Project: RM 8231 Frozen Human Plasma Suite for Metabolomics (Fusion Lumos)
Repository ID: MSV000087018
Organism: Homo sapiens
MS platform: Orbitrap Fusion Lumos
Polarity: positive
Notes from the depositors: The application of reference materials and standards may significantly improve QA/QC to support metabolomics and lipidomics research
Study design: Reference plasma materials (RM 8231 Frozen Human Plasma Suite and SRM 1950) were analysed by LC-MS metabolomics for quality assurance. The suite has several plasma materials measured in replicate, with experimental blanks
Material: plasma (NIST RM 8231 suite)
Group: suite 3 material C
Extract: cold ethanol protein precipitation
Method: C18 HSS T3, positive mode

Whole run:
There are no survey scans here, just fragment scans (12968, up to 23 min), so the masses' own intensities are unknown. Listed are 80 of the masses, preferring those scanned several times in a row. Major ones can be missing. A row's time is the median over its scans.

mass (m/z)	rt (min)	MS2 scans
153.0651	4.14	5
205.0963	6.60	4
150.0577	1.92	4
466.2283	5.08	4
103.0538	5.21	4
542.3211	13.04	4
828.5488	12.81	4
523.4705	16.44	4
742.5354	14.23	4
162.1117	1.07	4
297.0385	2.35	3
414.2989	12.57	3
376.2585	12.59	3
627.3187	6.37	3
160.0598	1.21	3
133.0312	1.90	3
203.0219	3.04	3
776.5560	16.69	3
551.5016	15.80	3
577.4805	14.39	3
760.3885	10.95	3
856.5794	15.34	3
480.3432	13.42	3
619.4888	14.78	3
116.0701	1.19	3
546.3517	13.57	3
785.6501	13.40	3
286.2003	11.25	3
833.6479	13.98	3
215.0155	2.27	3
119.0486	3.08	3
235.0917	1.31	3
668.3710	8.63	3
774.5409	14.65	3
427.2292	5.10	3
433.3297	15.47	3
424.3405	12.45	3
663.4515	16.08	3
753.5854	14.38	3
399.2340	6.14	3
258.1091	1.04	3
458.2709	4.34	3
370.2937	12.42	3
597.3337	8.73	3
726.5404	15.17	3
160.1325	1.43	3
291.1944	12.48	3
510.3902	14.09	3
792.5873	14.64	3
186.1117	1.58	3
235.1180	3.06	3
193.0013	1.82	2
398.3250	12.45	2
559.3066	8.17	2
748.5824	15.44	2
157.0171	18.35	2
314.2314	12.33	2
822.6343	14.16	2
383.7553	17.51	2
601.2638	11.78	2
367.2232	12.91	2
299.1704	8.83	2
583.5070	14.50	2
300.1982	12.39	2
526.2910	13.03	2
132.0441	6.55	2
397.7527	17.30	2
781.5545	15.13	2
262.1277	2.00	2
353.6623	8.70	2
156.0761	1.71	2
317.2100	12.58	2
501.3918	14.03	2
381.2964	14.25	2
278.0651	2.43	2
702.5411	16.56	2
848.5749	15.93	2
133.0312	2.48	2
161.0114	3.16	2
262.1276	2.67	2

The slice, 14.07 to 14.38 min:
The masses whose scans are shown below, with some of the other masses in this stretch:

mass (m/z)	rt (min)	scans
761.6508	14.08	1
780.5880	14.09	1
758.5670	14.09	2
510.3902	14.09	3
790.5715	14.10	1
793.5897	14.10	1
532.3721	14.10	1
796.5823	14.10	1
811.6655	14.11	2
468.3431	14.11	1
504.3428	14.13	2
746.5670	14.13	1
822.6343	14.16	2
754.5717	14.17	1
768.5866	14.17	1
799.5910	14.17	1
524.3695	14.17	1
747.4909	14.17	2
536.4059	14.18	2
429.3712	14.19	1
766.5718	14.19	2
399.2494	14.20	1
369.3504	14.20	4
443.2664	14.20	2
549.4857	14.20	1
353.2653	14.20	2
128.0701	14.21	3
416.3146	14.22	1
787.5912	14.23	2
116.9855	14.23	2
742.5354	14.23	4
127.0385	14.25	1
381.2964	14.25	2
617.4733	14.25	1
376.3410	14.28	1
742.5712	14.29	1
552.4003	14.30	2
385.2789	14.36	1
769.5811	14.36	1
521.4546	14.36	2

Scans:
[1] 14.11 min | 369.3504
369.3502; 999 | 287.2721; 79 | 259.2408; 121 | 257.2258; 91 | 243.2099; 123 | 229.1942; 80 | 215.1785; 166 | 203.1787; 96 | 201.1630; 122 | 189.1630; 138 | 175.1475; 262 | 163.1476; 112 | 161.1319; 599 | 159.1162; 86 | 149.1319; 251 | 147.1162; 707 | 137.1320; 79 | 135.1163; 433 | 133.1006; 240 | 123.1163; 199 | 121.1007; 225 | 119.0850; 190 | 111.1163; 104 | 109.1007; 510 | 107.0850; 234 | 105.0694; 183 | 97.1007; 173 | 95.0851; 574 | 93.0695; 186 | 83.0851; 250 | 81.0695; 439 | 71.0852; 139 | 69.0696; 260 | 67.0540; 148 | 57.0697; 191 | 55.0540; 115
The ion is C27H45+.
Peak assignments: 369.3502 = C27H45+ (precursor); 287.2721 = C21H35+ (C6H10 lost); 259.2408 = C19H31+; 243.2099 = C18H27+; 229.1942 = C17H25+; 215.1785 = C16H23+; 203.1787 = C15H23+; 201.1630 = C15H21+; 189.1630 = C14H21+; 175.1475 = C13H19+; 163.1476 = C12H19+; 161.1319 = C12H17+; 159.1162 = C12H15+; 149.1319 = C11H17+; 147.1162 = C11H15+; 137.1320 = C10H17+; 135.1163 = C10H15+; 133.1006 = C10H13+; 123.1163 = C9H15+; 121.1007 = C9H13+; 119.0850 = C9H11+; 111.1163 = C8H15+; 109.1007 = C8H13+; 107.0850 = C8H11+; 105.0694 = C8H9+; 97.1007 = C7H13+; 95.0851 = C7H11+; 93.0695 = C7H9+; 83.0851 = C6H11+; 81.0695 = C6H9+; 71.0852 = C5H11+; 69.0696 = C5H9+; 67.0540 = C5H7+; 57.0697 = C4H9+; 55.0540 = C4H7+
Candidates, with the chance of each: Cholestan-3-One, CC(C)CCCC(C)C1CCC2C3CCC4CC(=O)CCC4(C)C3CCC12C as [M+H-H2O]+ 0.18; 5-beta-cholestan-3-beta,6-beta-diol, CC(C)CCCC(C)C1CCC2C3CC(O)C4CC(O)CCC4(C)C3CCC12C as [M+H-2H2O]+ 0.07; 5beta-cholestane-3alpha,7alpha-diol, CC(C)CCCC(C)C1CCC2C3C(O)CC4CC(O)CCC4(C)C3CCC12C as [M+H-2H2O]+ 0.06; 5alpha-Hydroxycholesterol, CC(C)CCCC(C)C1CCC2C3CCC4(O)CC(O)CCC4(C)C3CCC12C as [M+H-2H2O]+ 0.06; CC(C)CCCC(C)C1CCC2C3CCC4CC(O)CC(O)C4(C)C3CCC12C as [M+H-2H2O]+ 0.05; something else 0.58

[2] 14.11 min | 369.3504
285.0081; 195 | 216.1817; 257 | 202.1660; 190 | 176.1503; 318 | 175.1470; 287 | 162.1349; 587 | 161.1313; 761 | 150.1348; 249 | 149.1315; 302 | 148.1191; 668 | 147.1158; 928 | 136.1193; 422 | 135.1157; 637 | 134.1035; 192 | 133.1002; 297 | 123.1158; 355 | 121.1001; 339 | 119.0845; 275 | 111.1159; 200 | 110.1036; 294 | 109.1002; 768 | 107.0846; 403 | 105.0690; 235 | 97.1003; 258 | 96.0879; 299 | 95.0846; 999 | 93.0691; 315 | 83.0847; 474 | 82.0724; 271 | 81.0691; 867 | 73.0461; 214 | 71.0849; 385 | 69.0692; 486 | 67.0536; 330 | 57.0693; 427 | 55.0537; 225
The ion is C27H45+.
Peak assignments: 175.1470 = C13H19+; 161.1313 = C12H17+; 149.1315 = C11H17+; 147.1158 = C11H15+; 135.1157 = C10H15+; 133.1002 = C10H13+; 123.1158 = C9H15+; 121.1001 = C9H13+; 119.0845 = C9H11+; 111.1159 = C8H15+; 109.1002 = C8H13+; 107.0846 = C8H11+; 105.0690 = C8H9+; 97.1003 = C7H13+; 95.0846 = C7H11+; 93.0691 = C7H9+; 83.0847 = C6H11+; 81.0691 = C6H9+; 71.0849 = C5H11+; 69.0692 = C5H9+; 67.0536 = C5H7+; 57.0693 = C4H9+; 55.0537 = C4H7+

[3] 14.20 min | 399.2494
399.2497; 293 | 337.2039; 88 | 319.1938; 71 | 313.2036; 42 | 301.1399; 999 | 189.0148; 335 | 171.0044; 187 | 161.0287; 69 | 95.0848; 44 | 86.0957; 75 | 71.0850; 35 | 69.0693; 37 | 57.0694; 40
Likely formula C23H36O4 ([M+Na]+, ion C23H36NaO4+).
Peak assignments: 399.2497 = C23H36NaO4+ (precursor); 301.1399 = C16H22NaO4+ (C7H14 lost); 189.0148 = C8H6NaO4+; 95.0848 = C7H11+
Candidates for C23H36O4 [M+Na]+, with the chance of each: 2-O-heptan-2-yl 1-O-octyl benzene-1,2-dicarboxylate, CCCCCCCCOC(=O)c1ccccc1C(=O)OC(C)CCCCC 0.06; CCCCCCCCOC(=O)c1ccccc1C(=O)OC(C(C)C)C(C)C 0.06; 2-O-heptan-4-yl 1-O-octyl benzene-1,2-dicarboxylate, CCCCCCCCOC(=O)c1ccccc1C(=O)OC(CCC)CCC 0.05; 1-O-heptyl 2-O-octyl benzene-1,2-dicarboxylate, CCCCCCCCOC(=O)c1ccccc1C(=O)OCCCCCCC (in silico) 0.04; CCCCCCCCOC(=O)c1ccccc1C(=O)OC(C)CCC(C)C 0.03; something else 0.76

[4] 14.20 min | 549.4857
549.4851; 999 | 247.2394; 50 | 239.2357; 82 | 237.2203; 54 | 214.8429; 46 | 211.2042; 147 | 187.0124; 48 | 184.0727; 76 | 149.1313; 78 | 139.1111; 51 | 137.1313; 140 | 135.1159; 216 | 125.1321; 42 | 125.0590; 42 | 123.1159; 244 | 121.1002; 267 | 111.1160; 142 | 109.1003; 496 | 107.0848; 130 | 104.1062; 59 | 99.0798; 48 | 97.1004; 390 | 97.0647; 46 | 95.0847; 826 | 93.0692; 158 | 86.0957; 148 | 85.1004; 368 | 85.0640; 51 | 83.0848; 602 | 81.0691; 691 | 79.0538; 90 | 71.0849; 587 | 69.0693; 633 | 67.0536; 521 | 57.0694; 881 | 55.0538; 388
Low-mass fragments fit 149.1313 C11H17+, 139.1111 C9H15O+, 137.1313 C10H17+, 135.1159 C10H15+, 123.1159 C9H15+, 121.1002 C9H13+, 111.1160 C8H15+, 109.1003 C8H13+, 107.0848 C8H11+, 104.1062 C5H14NO+, 99.0798 C6H11O+, 97.1004 C7H13+, 95.0847 C7H11+, 93.0692 C7H9+, 86.0957 C5H12N+, 85.1004 C6H13+, 85.0640 C5H9O+, 83.0848 C6H11+, 81.0691 C6H9+, 79.0538 C6H7+, 71.0849 C5H11+, 69.0693 C5H9+, 67.0536 C5H7+, 57.0694 C4H9+, 55.0538 C4H7+.

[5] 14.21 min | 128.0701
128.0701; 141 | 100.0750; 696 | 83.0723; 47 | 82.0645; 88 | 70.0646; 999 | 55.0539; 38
The ion is C6H10NO2+.
Peak assignments: 128.0701 = C6H10NO2+ (precursor); 100.0750 = C5H10NO+ (CO lost); 82.0645 = C5H8N+ (CH2O2 lost); 70.0646 = C4H8N+ (C2H2O2 lost)
Candidates for C6H9NO2 [M+H]+, with the chance of each: 5,6,7,7a-tetrahydro-3H-pyrrolo[1,2-c][1,3]oxazol-1-one, O=C1OCN2CCCC12 0.21; something else 0.79

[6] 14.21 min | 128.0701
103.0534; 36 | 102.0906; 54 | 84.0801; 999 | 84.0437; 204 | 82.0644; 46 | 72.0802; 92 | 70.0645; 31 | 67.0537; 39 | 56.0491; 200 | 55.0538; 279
The ion is C6H10NO2+.
Peak assignments: 84.0801 = C5H10N+ (CO2 lost); 84.0437 = C4H6NO+ (C2H4O lost); 82.0644 = C5H8N+ (CH2O2 lost); 72.0802 = C4H10N+ (C2O2 lost); 56.0491 = C3H6N+ (C3H4O2 lost); 55.0538 = C4H7+ (C2H3NO2 lost)

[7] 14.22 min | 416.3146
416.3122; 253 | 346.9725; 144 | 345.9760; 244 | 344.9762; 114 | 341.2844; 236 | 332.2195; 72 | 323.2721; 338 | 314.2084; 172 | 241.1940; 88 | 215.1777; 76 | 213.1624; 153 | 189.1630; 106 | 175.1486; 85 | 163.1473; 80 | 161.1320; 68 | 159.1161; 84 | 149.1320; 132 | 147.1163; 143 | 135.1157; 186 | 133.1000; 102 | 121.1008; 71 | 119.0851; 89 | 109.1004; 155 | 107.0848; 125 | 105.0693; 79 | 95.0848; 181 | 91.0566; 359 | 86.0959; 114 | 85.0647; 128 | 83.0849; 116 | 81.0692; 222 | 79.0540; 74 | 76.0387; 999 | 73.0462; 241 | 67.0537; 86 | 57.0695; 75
The ion is C26H42NO3+.
Peak assignments: 416.3122 = C26H42NO3+ (precursor); 332.2195 = C20H30NO3+ (C6H12 lost); 314.2084 = C20H28NO2+; 241.1940 = C18H25+; 215.1777 = C16H23+; 213.1624 = C16H21+; 189.1630 = C14H21+; 163.1473 = C12H19+; 161.1320 = C12H17+; 159.1161 = C12H15+; 149.1320 = C11H17+; 147.1163 = C11H15+; 135.1157 = C10H15+; 133.1000 = C10H13+; 121.1008 = C9H13+; 119.0851 = C9H11+; 109.1004 = C8H13+; 107.0848 = C8H11+; 105.0693 = C8H9+; 95.0848 = C7H11+; 86.0959 = C5H12N+; 85.0647 = C5H9O+; 83.0849 = C6H11+; 81.0692 = C6H9+; 79.0540 = C6H7+; 76.0387 = C2H6NO2+; 67.0537 = C5H7+; 57.0695 = C4H9+

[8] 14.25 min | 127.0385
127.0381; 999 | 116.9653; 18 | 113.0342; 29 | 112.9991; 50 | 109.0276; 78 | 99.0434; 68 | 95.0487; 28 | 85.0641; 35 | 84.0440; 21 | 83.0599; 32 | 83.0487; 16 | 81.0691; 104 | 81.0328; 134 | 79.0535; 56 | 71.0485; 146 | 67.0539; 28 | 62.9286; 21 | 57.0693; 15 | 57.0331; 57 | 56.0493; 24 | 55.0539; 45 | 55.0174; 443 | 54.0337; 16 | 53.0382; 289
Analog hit: 4-Hydroxy-2,5-Dimethylfuran-3(2h)-One | CC1=C(O)C(=O)C(C)O1 | [M+H]+ | delta -2.0157 | -H2. Likely C6H6O3, observed as [M+H]+. The formula is firmer than the structure.
Peak assignments: 127.0381 = C6H7O3+ (precursor); 109.0276 = C6H5O2+ (H2O lost); 99.0434 = C5H7O2+ (CO lost); 83.0487 = C5H7O+ (CO2 lost); 81.0328 = C5H5O+ (CH2O2 lost); 71.0485 = C4H7O+ (C2O2 lost); 57.0331 = C3H5O+ (C3H2O2 lost); 55.0539 = C4H7+ (C2O3 lost); 55.0174 = C3H3O+ (C3H4O2 lost); 53.0382 = C4H5+ (C2H2O3 lost)

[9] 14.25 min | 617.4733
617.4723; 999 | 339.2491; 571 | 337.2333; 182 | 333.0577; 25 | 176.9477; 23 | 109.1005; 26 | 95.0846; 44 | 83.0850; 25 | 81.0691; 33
Ion formula probably C36H66NaO6+. This ion alone may not settle the call.
Peak assignments: 617.4723 = C36H66NaO6+ (precursor); 339.2491 = C18H36NaO4+; 337.2333 = C18H34NaO4+; 109.1005 = C8H13+; 95.0846 = C7H11+; 83.0850 = C6H11+; 81.0691 = C6H9+

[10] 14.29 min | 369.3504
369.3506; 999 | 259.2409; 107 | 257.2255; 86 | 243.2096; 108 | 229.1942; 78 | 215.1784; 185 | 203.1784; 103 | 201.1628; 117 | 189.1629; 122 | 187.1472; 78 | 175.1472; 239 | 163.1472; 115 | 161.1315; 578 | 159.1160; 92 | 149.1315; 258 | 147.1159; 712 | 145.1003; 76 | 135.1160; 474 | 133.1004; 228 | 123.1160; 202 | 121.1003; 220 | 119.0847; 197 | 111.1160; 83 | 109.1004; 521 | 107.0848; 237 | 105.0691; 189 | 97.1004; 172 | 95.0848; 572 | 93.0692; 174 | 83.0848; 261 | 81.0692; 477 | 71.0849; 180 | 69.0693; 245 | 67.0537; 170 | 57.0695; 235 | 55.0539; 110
The ion is C27H45+. Class: Steroids and steroid derivatives.
Peak assignments: 369.3506 = C27H45+ (precursor); 259.2409 = C19H31+; 257.2255 = C19H29+; 243.2096 = C18H27+; 229.1942 = C17H25+; 215.1784 = C16H23+; 203.1784 = C15H23+; 201.1628 = C15H21+; 189.1629 = C14H21+; 187.1472 = C14H19+; 175.1472 = C13H19+; 163.1472 = C12H19+; 161.1315 = C12H17+; 159.1160 = C12H15+; 149.1315 = C11H17+; 147.1159 = C11H15+; 145.1003 = C11H13+; 135.1160 = C10H15+; 133.1004 = C10H13+; 123.1160 = C9H15+; 121.1003 = C9H13+; 119.0847 = C9H11+; 111.1160 = C8H15+; 109.1004 = C8H13+; 107.0848 = C8H11+; 105.0691 = C8H9+; 97.1004 = C7H13+; 95.0848 = C7H11+; 93.0692 = C7H9+; 83.0848 = C6H11+; 81.0692 = C6H9+; 71.0849 = C5H11+; 69.0693 = C5H9+; 67.0537 = C5H7+; 57.0695 = C4H9+; 55.0539 = C4H7+

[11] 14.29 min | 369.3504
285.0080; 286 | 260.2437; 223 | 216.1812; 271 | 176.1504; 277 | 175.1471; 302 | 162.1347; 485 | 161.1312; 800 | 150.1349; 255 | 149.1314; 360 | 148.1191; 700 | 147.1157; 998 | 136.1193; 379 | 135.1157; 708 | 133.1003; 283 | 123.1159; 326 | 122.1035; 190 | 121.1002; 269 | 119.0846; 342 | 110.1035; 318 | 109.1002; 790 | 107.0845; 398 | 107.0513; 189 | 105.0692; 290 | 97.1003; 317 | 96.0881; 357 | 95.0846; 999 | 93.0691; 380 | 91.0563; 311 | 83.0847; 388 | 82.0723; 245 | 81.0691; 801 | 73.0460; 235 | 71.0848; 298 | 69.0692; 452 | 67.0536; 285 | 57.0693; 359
The ion is C27H45+.
Peak assignments: 175.1471 = C13H19+; 161.1312 = C12H17+; 149.1314 = C11H17+; 147.1157 = C11H15+; 135.1157 = C10H15+; 133.1003 = C10H13+; 123.1159 = C9H15+; 121.1002 = C9H13+; 119.0846 = C9H11+; 109.1002 = C8H13+; 107.0845 = C8H11+; 105.0692 = C8H9+; 97.1003 = C7H13+; 95.0846 = C7H11+; 93.0691 = C7H9+; 83.0847 = C6H11+; 81.0691 = C6H9+; 71.0848 = C5H11+; 69.0692 = C5H9+; 67.0536 = C5H7+; 57.0693 = C4H9+

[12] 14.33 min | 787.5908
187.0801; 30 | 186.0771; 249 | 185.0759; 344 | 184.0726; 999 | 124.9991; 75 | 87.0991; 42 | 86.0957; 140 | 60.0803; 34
Ion formula probably C41H85N2NaO8P+. This ion alone may not settle the call.
Peak assignments: 86.0957 = C5H12N+

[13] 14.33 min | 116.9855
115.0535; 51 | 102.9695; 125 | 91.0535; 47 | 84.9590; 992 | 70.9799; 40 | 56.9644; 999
Likely inorganic or metal-containing ion.

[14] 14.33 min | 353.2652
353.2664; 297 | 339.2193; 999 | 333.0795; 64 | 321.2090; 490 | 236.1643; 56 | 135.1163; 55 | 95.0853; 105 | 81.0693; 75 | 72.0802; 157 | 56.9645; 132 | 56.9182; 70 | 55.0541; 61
Ion formula probably C19H38NaO4+. A better scan would help confirm this. Much of the strong signal is not assigned to this ion.

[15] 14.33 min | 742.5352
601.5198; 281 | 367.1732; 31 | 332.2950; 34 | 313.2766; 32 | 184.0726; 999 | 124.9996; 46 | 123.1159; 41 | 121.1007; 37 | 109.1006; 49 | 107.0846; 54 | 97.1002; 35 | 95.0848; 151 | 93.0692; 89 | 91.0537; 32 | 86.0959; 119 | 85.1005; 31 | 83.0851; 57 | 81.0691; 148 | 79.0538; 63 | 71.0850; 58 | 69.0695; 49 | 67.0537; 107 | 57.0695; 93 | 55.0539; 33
The ion is C41H77NO8P+.
Peak assignments: 184.0726 = C5H15NO4P+; 124.9996 = C2H6O4P+; 123.1159 = C9H15+; 109.1006 = C8H13+; 107.0846 = C8H11+; 95.0848 = C7H11+; 93.0692 = C7H9+; 86.0959 = C5H12N+; 83.0851 = C6H11+; 81.0691 = C6H9+; 79.0538 = C6H7+; 71.0850 = C5H11+; 69.0695 = C5H9+; 67.0537 = C5H7+; 57.0695 = C4H9+

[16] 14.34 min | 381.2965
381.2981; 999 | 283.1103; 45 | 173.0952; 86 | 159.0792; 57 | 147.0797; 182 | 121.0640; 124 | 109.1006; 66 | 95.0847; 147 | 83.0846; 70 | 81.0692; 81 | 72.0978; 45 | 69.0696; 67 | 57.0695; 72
Low-mass fragments fit 121.0640 C8H9O+, 109.1006 C8H13+, 95.0847 C7H11+, 83.0846 C6H11+, 81.0692 C6H9+, 69.0696 C5H9+, 57.0695 C4H9+. Ranked ion formulas (unconfirmed): C21H42NaO4+, score 0.17.

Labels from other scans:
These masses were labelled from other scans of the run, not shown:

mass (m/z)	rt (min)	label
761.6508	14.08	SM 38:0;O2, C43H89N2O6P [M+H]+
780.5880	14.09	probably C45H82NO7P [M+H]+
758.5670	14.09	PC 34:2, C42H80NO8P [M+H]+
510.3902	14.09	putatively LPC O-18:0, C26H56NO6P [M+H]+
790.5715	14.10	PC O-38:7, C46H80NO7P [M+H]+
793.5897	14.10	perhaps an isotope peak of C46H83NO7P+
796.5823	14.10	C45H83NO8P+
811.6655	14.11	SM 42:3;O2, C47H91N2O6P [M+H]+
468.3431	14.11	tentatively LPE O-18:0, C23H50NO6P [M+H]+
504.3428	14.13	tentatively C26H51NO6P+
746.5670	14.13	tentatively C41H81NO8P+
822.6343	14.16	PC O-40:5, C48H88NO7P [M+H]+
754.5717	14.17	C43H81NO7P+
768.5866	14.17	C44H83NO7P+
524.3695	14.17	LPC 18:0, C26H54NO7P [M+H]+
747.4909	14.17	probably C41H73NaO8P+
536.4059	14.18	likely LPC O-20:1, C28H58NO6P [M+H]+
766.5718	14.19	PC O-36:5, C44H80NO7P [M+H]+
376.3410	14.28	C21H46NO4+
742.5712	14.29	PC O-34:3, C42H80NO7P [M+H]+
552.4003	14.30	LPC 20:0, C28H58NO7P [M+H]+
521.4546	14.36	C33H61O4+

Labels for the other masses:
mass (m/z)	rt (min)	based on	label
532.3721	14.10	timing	probably [M+Na]+ of the molecule that gives 510.3902 (putatively LPC O-18:0)
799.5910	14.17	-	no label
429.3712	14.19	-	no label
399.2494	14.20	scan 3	probably C23H36O4 [M+Na]+
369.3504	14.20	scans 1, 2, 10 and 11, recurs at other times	C27H45+ (perhaps background, or a peak's tail)
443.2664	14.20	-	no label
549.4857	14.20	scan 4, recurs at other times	no label (perhaps background, or a peak's tail)
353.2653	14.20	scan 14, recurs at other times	tentatively C19H38NaO4+ (the spectrum may be mixed) (perhaps background, or a peak's tail)
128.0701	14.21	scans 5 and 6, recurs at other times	C6H10NO2+ (perhaps background, or a peak's tail)
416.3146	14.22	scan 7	C26H42NO3+
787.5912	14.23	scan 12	tentatively C41H85N2NaO8P+
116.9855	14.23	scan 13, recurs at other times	probably an inorganic or metal-containing ion (perhaps background, or a peak's tail)
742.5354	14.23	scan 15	C41H77NO8P+
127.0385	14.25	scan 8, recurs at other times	probably C6H6O3 [M+H]+ (perhaps background, or a peak's tail)
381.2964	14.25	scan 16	no label
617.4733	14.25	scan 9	tentatively C36H66NaO6+
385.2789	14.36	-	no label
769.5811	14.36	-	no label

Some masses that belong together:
- At 14.09 min, 2 masses probably come from one molecule, putatively LPC O-18:0 (C26H56NO6P): 510.3902 [M+H]+ and 532.3721 [M+Na]+.